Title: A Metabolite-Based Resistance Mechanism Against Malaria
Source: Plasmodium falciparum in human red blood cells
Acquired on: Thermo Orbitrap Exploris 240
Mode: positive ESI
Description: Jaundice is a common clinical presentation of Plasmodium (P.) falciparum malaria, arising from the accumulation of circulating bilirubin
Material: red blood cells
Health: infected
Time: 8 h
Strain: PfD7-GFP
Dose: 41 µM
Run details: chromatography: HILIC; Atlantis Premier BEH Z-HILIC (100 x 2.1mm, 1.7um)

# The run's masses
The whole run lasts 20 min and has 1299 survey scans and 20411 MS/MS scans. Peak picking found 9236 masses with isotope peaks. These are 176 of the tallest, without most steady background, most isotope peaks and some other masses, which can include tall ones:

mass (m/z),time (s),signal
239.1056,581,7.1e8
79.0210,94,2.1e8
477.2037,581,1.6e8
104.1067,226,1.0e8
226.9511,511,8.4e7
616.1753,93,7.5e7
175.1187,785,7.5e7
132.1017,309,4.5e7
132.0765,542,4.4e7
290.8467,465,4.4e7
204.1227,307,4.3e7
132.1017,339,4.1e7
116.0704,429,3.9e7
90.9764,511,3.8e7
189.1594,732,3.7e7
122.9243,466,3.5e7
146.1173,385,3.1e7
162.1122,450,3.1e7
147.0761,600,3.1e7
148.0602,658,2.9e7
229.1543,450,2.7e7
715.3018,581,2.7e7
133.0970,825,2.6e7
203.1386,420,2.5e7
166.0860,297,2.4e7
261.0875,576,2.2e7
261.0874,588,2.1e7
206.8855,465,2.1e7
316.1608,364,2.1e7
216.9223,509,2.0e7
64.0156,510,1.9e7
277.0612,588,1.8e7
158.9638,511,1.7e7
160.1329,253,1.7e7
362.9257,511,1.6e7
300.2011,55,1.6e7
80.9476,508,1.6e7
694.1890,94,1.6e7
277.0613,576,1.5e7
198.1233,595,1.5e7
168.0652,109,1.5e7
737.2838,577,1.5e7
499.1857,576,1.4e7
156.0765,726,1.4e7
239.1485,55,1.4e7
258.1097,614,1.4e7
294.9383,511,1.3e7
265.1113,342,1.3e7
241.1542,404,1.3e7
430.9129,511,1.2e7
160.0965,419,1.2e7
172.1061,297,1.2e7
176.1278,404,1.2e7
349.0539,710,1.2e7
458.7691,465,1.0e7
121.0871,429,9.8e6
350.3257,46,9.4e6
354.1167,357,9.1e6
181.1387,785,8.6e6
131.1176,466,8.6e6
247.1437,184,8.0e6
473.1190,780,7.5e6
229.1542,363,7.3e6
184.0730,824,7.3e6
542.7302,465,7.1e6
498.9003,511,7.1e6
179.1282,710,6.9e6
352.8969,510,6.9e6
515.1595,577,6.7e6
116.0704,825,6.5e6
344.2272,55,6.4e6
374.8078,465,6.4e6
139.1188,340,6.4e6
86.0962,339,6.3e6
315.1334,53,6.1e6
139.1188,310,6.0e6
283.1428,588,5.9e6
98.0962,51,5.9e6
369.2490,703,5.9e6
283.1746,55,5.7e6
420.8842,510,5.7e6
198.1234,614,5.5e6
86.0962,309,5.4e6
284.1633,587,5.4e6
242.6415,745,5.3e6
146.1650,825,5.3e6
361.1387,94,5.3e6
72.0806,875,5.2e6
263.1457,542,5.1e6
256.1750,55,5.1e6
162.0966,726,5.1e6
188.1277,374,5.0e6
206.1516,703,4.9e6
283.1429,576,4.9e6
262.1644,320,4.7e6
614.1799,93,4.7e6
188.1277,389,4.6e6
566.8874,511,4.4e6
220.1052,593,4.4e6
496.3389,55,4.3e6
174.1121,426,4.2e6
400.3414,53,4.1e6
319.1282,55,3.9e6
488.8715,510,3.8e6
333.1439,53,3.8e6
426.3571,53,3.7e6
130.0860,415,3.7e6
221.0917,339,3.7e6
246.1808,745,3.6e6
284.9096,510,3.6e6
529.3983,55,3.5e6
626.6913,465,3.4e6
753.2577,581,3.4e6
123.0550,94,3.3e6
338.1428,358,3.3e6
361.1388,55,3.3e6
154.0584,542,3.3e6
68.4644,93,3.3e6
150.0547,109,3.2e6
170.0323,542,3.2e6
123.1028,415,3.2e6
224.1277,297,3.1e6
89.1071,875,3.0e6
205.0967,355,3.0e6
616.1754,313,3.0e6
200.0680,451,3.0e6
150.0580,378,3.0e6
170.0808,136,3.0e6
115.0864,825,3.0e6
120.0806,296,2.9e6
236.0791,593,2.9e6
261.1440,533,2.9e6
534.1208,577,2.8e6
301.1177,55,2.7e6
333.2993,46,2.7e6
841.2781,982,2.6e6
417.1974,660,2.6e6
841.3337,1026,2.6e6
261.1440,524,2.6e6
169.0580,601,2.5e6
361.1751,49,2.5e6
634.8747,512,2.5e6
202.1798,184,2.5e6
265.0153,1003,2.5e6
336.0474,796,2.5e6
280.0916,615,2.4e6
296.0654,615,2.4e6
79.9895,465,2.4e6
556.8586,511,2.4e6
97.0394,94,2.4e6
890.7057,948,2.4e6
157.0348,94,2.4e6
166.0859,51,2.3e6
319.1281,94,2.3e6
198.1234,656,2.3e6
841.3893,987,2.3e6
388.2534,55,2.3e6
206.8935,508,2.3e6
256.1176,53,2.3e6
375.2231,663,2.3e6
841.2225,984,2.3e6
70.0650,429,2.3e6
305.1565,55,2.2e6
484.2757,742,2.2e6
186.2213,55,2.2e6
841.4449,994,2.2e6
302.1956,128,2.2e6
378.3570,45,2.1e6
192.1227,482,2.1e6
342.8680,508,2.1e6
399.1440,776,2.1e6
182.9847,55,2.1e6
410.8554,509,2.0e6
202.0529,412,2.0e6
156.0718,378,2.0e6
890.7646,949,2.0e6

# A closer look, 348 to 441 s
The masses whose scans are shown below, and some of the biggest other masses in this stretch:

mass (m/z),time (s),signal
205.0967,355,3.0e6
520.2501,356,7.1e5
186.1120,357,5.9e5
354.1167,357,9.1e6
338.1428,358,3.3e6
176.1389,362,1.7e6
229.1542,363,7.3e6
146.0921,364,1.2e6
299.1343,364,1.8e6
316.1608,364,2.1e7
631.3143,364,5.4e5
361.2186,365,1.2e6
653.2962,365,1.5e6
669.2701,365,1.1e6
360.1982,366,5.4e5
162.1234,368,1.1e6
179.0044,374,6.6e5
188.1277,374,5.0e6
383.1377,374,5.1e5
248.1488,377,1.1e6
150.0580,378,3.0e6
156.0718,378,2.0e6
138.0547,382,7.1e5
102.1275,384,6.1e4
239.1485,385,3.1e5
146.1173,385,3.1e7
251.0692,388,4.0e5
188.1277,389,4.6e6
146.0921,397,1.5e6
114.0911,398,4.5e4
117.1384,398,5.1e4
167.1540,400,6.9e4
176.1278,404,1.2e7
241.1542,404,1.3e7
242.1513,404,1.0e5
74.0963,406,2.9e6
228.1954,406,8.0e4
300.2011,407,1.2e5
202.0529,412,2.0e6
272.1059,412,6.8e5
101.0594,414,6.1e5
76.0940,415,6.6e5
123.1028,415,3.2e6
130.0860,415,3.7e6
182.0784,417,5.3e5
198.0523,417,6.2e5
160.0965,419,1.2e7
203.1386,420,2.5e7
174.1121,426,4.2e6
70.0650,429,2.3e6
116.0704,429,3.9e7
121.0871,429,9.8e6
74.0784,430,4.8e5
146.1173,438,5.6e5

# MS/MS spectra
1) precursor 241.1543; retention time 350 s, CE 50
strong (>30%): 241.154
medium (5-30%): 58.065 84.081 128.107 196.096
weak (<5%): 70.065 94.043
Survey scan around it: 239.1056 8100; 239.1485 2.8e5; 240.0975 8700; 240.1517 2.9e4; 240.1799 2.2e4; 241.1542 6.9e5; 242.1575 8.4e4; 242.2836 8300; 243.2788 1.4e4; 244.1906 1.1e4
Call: Ion formula C12H21N2O3+; adduct and structure open.
Assigned peaks: 241.154: precursor; 196.096: C10H14NO3+ (loss of C2H7N); 128.107: C7H14NO+; 84.081: C5H10N+; 70.065: C4H8N+; 58.065: C3H8N+

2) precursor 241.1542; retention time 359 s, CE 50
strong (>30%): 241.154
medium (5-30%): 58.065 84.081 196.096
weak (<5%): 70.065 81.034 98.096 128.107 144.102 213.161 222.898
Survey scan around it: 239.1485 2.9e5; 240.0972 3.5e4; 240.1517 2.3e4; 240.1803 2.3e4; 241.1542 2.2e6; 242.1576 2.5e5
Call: Ion formula C12H21N2O3+; adduct and structure open.
Assigned peaks: 241.154: precursor; 196.096: C10H14NO3+ (loss of C2H7N); 128.107: C7H14NO+; 98.096: C6H12N+; 84.081: C5H10N+; 70.065: C4H8N+; 58.065: C3H8N+

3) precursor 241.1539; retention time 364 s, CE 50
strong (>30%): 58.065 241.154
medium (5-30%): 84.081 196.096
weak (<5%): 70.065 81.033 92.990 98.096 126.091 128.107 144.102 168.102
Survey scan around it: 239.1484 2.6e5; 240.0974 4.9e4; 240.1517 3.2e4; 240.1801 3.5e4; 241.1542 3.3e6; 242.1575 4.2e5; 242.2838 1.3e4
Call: Ion formula C12H21N2O3+; adduct and structure open.
Assigned peaks: 241.154: precursor; 196.096: C10H14NO3+ (loss of C2H7N); 168.102: C9H14NO2+ (loss of C3H7NO); 144.102: C7H14NO2+ (loss of C5H7NO); 128.107: C7H14NO+; 98.096: C6H12N+; 84.081: C5H10N+; 70.065: C4H8N+; 58.065: C3H8N+

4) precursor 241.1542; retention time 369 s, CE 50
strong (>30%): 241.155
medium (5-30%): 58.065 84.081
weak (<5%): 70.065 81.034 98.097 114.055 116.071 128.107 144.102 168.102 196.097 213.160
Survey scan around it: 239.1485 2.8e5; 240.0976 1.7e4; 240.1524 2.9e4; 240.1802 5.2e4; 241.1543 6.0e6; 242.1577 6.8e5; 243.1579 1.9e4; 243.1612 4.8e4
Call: Ion formula C12H21N2O3+; adduct and structure open.
Assigned peaks: 241.155: precursor; 196.097: C10H14NO3+ (loss of C2H7N); 168.102: C9H14NO2+ (loss of C3H7NO); 144.102: C7H14NO2+ (loss of C5H7NO); 128.107: C7H14NO+; 98.097: C6H12N+; 84.081: C5H10N+; 70.065: C4H8N+; 58.065: C3H8N+

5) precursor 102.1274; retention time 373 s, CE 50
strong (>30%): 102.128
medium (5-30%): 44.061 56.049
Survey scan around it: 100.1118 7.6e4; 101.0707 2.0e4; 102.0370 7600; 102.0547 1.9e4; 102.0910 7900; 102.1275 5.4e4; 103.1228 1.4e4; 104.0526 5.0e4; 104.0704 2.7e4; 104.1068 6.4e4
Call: Ion formula C6H16N+; adduct and structure open. A better scan would help confirm this.

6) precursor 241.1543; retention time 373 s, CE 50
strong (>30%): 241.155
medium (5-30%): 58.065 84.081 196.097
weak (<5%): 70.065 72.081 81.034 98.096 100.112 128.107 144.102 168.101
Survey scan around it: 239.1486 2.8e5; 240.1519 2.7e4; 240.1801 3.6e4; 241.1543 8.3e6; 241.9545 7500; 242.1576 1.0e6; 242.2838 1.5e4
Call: Ion formula C12H21N2O3+; adduct and structure open. Class: Carboxylic acids and derivatives.
Assigned peaks: 241.155: precursor; 196.097: C10H14NO3+ (loss of C2H7N); 144.102: C7H14NO2+ (loss of C5H7NO); 128.107: C7H14NO+; 98.096: C6H12N+; 84.081: C5H10N+; 70.065: C4H8N+; 58.065: C3H8N+

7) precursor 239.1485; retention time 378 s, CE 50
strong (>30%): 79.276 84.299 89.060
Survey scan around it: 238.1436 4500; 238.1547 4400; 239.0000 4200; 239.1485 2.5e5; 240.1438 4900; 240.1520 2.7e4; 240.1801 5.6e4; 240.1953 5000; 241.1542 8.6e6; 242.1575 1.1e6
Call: Likely pentaethylene glycol, OCCOCCOCCOCCOCCO (C10H22O6, [M+H]+). Class: Organooxygen compounds. A better scan would help confirm this.
Ranked candidates for C10H22O6 [M+H]+: pentaethylene glycol, OCCOCCOCCOCCOCCO (0.74); other (0.26)
Assigned peaks: 89.060: C4H9O2+ from *CCOCCO

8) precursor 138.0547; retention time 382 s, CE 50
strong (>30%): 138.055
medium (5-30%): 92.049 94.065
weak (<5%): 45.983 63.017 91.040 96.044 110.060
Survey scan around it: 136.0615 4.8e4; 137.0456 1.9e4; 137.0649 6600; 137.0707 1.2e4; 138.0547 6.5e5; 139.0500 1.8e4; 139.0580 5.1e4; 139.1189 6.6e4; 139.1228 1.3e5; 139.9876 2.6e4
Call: Ion formula C7H8NO2+; adduct and structure open.
Assigned peaks: 138.055: precursor; 110.060: C6H8NO+ (loss of CO); 96.044: C5H6NO+ (loss of C2H2O); 94.065: C6H8N+ (loss of CO2); 92.049: C6H6N+ (loss of CH2O2)

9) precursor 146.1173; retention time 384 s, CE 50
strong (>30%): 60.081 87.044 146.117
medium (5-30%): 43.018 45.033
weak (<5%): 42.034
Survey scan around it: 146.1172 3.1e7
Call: Ion formula C7H16NO2+; adduct and structure open.
Assigned peaks: 146.117: precursor; 87.044: C4H7O2+ (loss of C3H9N); 60.081: C3H10N+ (loss of C4H6O2); 45.033: C2H5O+; 43.018: C2H3O+

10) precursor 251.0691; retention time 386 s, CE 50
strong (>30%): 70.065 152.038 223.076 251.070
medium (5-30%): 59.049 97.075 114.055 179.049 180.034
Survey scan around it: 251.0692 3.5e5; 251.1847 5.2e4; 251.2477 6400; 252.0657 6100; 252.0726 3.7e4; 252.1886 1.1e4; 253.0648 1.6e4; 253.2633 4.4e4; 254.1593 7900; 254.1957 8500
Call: Ion formula C8H15N2O5S+; adduct and structure open.
Assigned peaks: 251.070: precursor; 180.034: C8H8N2OS+•; 179.049: C5H11N2O3S+ (loss of C3H4O2); 152.038: C4H10NO3S+ (loss of C4H5NO2); 114.055: C5H8NO2+; 97.075: C5H9N2+; 70.065: C4H8N+; 59.049: C3H7O+

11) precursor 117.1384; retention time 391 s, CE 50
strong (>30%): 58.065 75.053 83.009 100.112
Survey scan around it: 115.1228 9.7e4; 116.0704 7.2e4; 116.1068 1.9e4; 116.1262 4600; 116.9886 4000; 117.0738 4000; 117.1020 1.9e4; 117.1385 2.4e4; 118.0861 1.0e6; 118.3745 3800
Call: Likely formula C6H16N2 ([M+H]+, ion C6H17N2+).
Ranked candidates for C6H16N2 [M+H]+: 1-N'-methyl-1-N'-propylethane-1,1-diamine, CCCN(C)C(C)N (0.07); 1,6-Hexanediamine, NCCCCCCN (0.03); other (0.90)
Assigned peaks: 100.112: C6H14N+ (loss of NH3); 58.065: C3H8N+ (loss of C3H9N)

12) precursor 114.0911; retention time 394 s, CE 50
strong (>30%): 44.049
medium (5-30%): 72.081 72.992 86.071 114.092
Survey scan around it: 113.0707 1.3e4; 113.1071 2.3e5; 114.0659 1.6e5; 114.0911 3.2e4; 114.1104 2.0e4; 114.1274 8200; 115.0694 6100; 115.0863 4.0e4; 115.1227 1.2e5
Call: Ion formula C6H12NO+; adduct and structure open.
Assigned peaks: 114.092: precursor; 72.081: C4H10N+ (loss of C2H2O); 44.049: C2H6N+ (loss of C4H6O)

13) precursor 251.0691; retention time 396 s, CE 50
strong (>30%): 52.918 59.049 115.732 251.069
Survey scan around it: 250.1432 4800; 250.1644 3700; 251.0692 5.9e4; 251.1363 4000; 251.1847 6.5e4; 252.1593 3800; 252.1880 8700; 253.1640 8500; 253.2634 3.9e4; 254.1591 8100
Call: Ion formula C8H15N2O5S+; adduct and structure open. A better scan would help confirm this. The spectrum may be mixed.

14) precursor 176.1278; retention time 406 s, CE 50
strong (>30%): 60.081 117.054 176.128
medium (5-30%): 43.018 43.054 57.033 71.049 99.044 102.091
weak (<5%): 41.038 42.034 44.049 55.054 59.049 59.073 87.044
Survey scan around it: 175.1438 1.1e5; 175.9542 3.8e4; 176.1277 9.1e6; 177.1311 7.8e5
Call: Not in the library, but it fragments like Carnitine (C[N+](C)(C)CC(O)CC(=O)[O-]) offset by +14.0157 = +CH2. Ion C8H18NO3+, neutral C8H17NO3. Probably one more CH2 (methylated form or homolog); the site is not known.
Assigned peaks: 176.128: precursor; 117.054: C5H9O3+ (loss of C3H9N); 102.091: C5H12NO+ (loss of C3H6O2); 99.044: C5H7O2+; 71.049: C4H7O+; 60.081: C3H10N+; 57.033: C3H5O+; 55.054: C4H7+; 43.054: C3H7+; 43.018: C2H3O+; 41.038: C3H5+

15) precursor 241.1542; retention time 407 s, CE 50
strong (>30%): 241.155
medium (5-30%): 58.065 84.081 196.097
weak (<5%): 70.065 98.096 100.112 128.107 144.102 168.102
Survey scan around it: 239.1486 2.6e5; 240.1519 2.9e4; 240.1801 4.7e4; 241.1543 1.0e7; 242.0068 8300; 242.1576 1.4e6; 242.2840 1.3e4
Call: Ion formula C12H21N2O3+; adduct and structure open. Class: Carboxylic acids and derivatives.
Assigned peaks: 241.155: precursor; 196.097: C10H14NO3+ (loss of C2H7N); 144.102: C7H14NO2+ (loss of C5H7NO); 128.107: C7H14NO+; 98.096: C6H12N+; 84.081: C5H10N+; 70.065: C4H8N+; 58.065: C3H8N+

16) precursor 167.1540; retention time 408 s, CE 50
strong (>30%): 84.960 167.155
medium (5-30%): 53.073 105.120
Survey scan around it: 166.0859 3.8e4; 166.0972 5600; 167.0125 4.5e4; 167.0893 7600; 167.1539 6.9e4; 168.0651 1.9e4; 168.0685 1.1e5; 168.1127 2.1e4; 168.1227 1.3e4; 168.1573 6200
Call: Best ion formula, uncertain: C10H19N2+.

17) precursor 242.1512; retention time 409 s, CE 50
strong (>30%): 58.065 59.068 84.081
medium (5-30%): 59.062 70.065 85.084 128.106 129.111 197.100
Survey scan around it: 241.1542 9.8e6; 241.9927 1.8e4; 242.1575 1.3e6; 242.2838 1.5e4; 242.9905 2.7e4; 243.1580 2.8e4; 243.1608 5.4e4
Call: Low-mass fragments fit 128.106 C7H14NO+, 84.081 C5H10N+, 70.065 C4H8N+, 58.065 C3H8N+. Commonly read as 84.081 (lysine or pipecolate immonium), though other structures fit. The spectrum may be mixed.

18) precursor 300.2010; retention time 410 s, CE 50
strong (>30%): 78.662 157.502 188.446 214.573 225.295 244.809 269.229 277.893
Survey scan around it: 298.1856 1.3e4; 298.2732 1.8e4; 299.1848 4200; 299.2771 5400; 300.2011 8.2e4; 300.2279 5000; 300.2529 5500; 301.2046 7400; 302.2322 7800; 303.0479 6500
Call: Best ion formula, uncertain: C12H30NO7+. Another ion of the same compound would help confirm this. Much of the strong signal is not assigned to this ion.

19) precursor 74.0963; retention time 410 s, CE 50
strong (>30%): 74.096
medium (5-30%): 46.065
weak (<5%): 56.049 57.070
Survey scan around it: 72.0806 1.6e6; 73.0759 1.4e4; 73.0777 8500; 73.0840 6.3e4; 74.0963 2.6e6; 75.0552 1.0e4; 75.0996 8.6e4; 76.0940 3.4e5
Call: Ion formula C4H12N+; adduct and structure open.
Assigned peaks: 74.096: precursor; 57.070: C4H9+ (loss of NH3); 46.065: C2H8N+ (loss of C2H4)

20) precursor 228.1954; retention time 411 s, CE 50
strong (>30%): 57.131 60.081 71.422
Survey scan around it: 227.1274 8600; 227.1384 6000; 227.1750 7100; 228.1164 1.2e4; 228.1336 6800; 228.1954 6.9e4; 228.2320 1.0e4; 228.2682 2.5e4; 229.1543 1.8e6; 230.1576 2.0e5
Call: Ion formula C13H26NO2+; adduct and structure open. A better scan would help confirm this.

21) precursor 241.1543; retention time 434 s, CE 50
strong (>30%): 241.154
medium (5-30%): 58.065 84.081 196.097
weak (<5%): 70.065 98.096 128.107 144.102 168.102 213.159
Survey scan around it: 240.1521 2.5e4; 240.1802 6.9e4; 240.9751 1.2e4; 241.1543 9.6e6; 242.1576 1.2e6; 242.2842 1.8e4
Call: Ion formula C12H21N2O3+; adduct and structure open.
Assigned peaks: 241.154: precursor; 196.097: C10H14NO3+ (loss of C2H7N); 168.102: C9H14NO2+ (loss of C3H7NO); 144.102: C7H14NO2+ (loss of C5H7NO); 128.107: C7H14NO+; 98.096: C6H12N+; 84.081: C5H10N+; 70.065: C4H8N+; 58.065: C3H8N+

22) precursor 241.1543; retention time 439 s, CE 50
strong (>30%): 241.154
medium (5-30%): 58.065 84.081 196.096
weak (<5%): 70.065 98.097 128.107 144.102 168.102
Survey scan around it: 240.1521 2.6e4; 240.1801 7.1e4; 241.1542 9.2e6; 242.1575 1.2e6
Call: Ion formula C12H21N2O3+; adduct and structure open.
Assigned peaks: 241.154: precursor; 196.096: C10H14NO3+ (loss of C2H7N); 168.102: C9H14NO2+ (loss of C3H7NO); 144.102: C7H14NO2+ (loss of C5H7NO); 128.107: C7H14NO+; 98.097: C6H12N+; 84.081: C5H10N+; 70.065: C4H8N+; 58.065: C3H8N+

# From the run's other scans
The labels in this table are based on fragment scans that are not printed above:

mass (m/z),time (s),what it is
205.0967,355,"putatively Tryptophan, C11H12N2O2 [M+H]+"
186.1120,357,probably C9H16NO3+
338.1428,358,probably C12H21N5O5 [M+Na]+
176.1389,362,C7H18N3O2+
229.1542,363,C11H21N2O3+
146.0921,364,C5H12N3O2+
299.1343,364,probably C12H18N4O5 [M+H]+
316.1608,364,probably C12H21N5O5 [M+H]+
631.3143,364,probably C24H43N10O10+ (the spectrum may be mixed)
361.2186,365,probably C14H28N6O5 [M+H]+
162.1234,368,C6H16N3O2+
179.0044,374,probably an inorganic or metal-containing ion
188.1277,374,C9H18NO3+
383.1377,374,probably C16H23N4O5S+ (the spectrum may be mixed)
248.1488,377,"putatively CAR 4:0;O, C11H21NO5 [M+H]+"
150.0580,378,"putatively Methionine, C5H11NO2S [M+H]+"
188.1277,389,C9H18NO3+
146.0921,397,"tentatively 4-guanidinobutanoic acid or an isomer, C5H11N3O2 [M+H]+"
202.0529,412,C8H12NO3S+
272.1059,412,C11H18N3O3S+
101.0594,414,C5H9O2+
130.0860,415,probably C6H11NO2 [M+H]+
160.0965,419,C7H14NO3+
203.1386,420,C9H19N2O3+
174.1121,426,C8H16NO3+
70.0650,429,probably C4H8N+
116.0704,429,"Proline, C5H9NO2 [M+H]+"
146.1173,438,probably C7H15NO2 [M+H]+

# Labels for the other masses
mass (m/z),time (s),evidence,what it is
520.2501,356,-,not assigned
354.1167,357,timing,probably [M+K]+ of the molecule that gives 338.1428 (C12H21N5O5)
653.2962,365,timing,probably [2M+Na]+ of the molecule that gives 316.1608 (C12H21N5O5)
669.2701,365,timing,probably [2M+K]+ of the molecule that gives 316.1608 (C12H21N5O5)
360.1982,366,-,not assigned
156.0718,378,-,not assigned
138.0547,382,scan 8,C7H8NO2+
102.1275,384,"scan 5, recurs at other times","probably C6H16N+ (perhaps background, or a peak's tail)"
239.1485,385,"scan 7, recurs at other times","likely pentaethylene glycol, C10H22O6 [M+H]+, usually a lab contaminant (perhaps background, or a peak's tail)"
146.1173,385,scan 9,C7H16NO2+
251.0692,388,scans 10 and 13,C8H15N2O5S+
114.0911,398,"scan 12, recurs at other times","C6H12NO+ (perhaps background, or a peak's tail)"
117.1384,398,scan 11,probably C6H16N2 [M+H]+
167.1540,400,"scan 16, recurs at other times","tentatively C10H19N2+ (perhaps background, or a peak's tail)"
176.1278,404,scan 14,C8H18NO3+
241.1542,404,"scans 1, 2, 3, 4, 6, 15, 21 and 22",C12H21N2O3+
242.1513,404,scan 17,not assigned
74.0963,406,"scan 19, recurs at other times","C4H12N+ (perhaps background, or a peak's tail)"
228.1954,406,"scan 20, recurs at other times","probably C13H26NO2+ (perhaps background, or a peak's tail)"
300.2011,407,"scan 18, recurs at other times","tentatively C12H30NO7+ (the spectrum may be mixed) (perhaps background, or a peak's tail)"
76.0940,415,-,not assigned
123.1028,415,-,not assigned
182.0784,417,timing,probably [M+Na]+ of the molecule that gives 160.0965 (C7H13NO3)
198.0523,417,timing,probably [M+K]+ of the molecule that gives 160.0965 (C7H13NO3)
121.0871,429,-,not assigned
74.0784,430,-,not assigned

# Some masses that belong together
- At 358 s, 2 masses probably come from one molecule, C12H21N5O5: 338.1428 [M+Na]+ and 354.1167 [M+K]+.
- At 364 s, 3 masses probably come from one molecule, C12H21N5O5: 316.1608 [M+H]+, 653.2962 [2M+Na]+ and 669.2701 [2M+K]+.
- At 419 s, 3 masses probably come from one molecule, C7H13NO3: 160.0965 [M+H]+, 182.0784 [M+Na]+ and 198.0523 [M+K]+.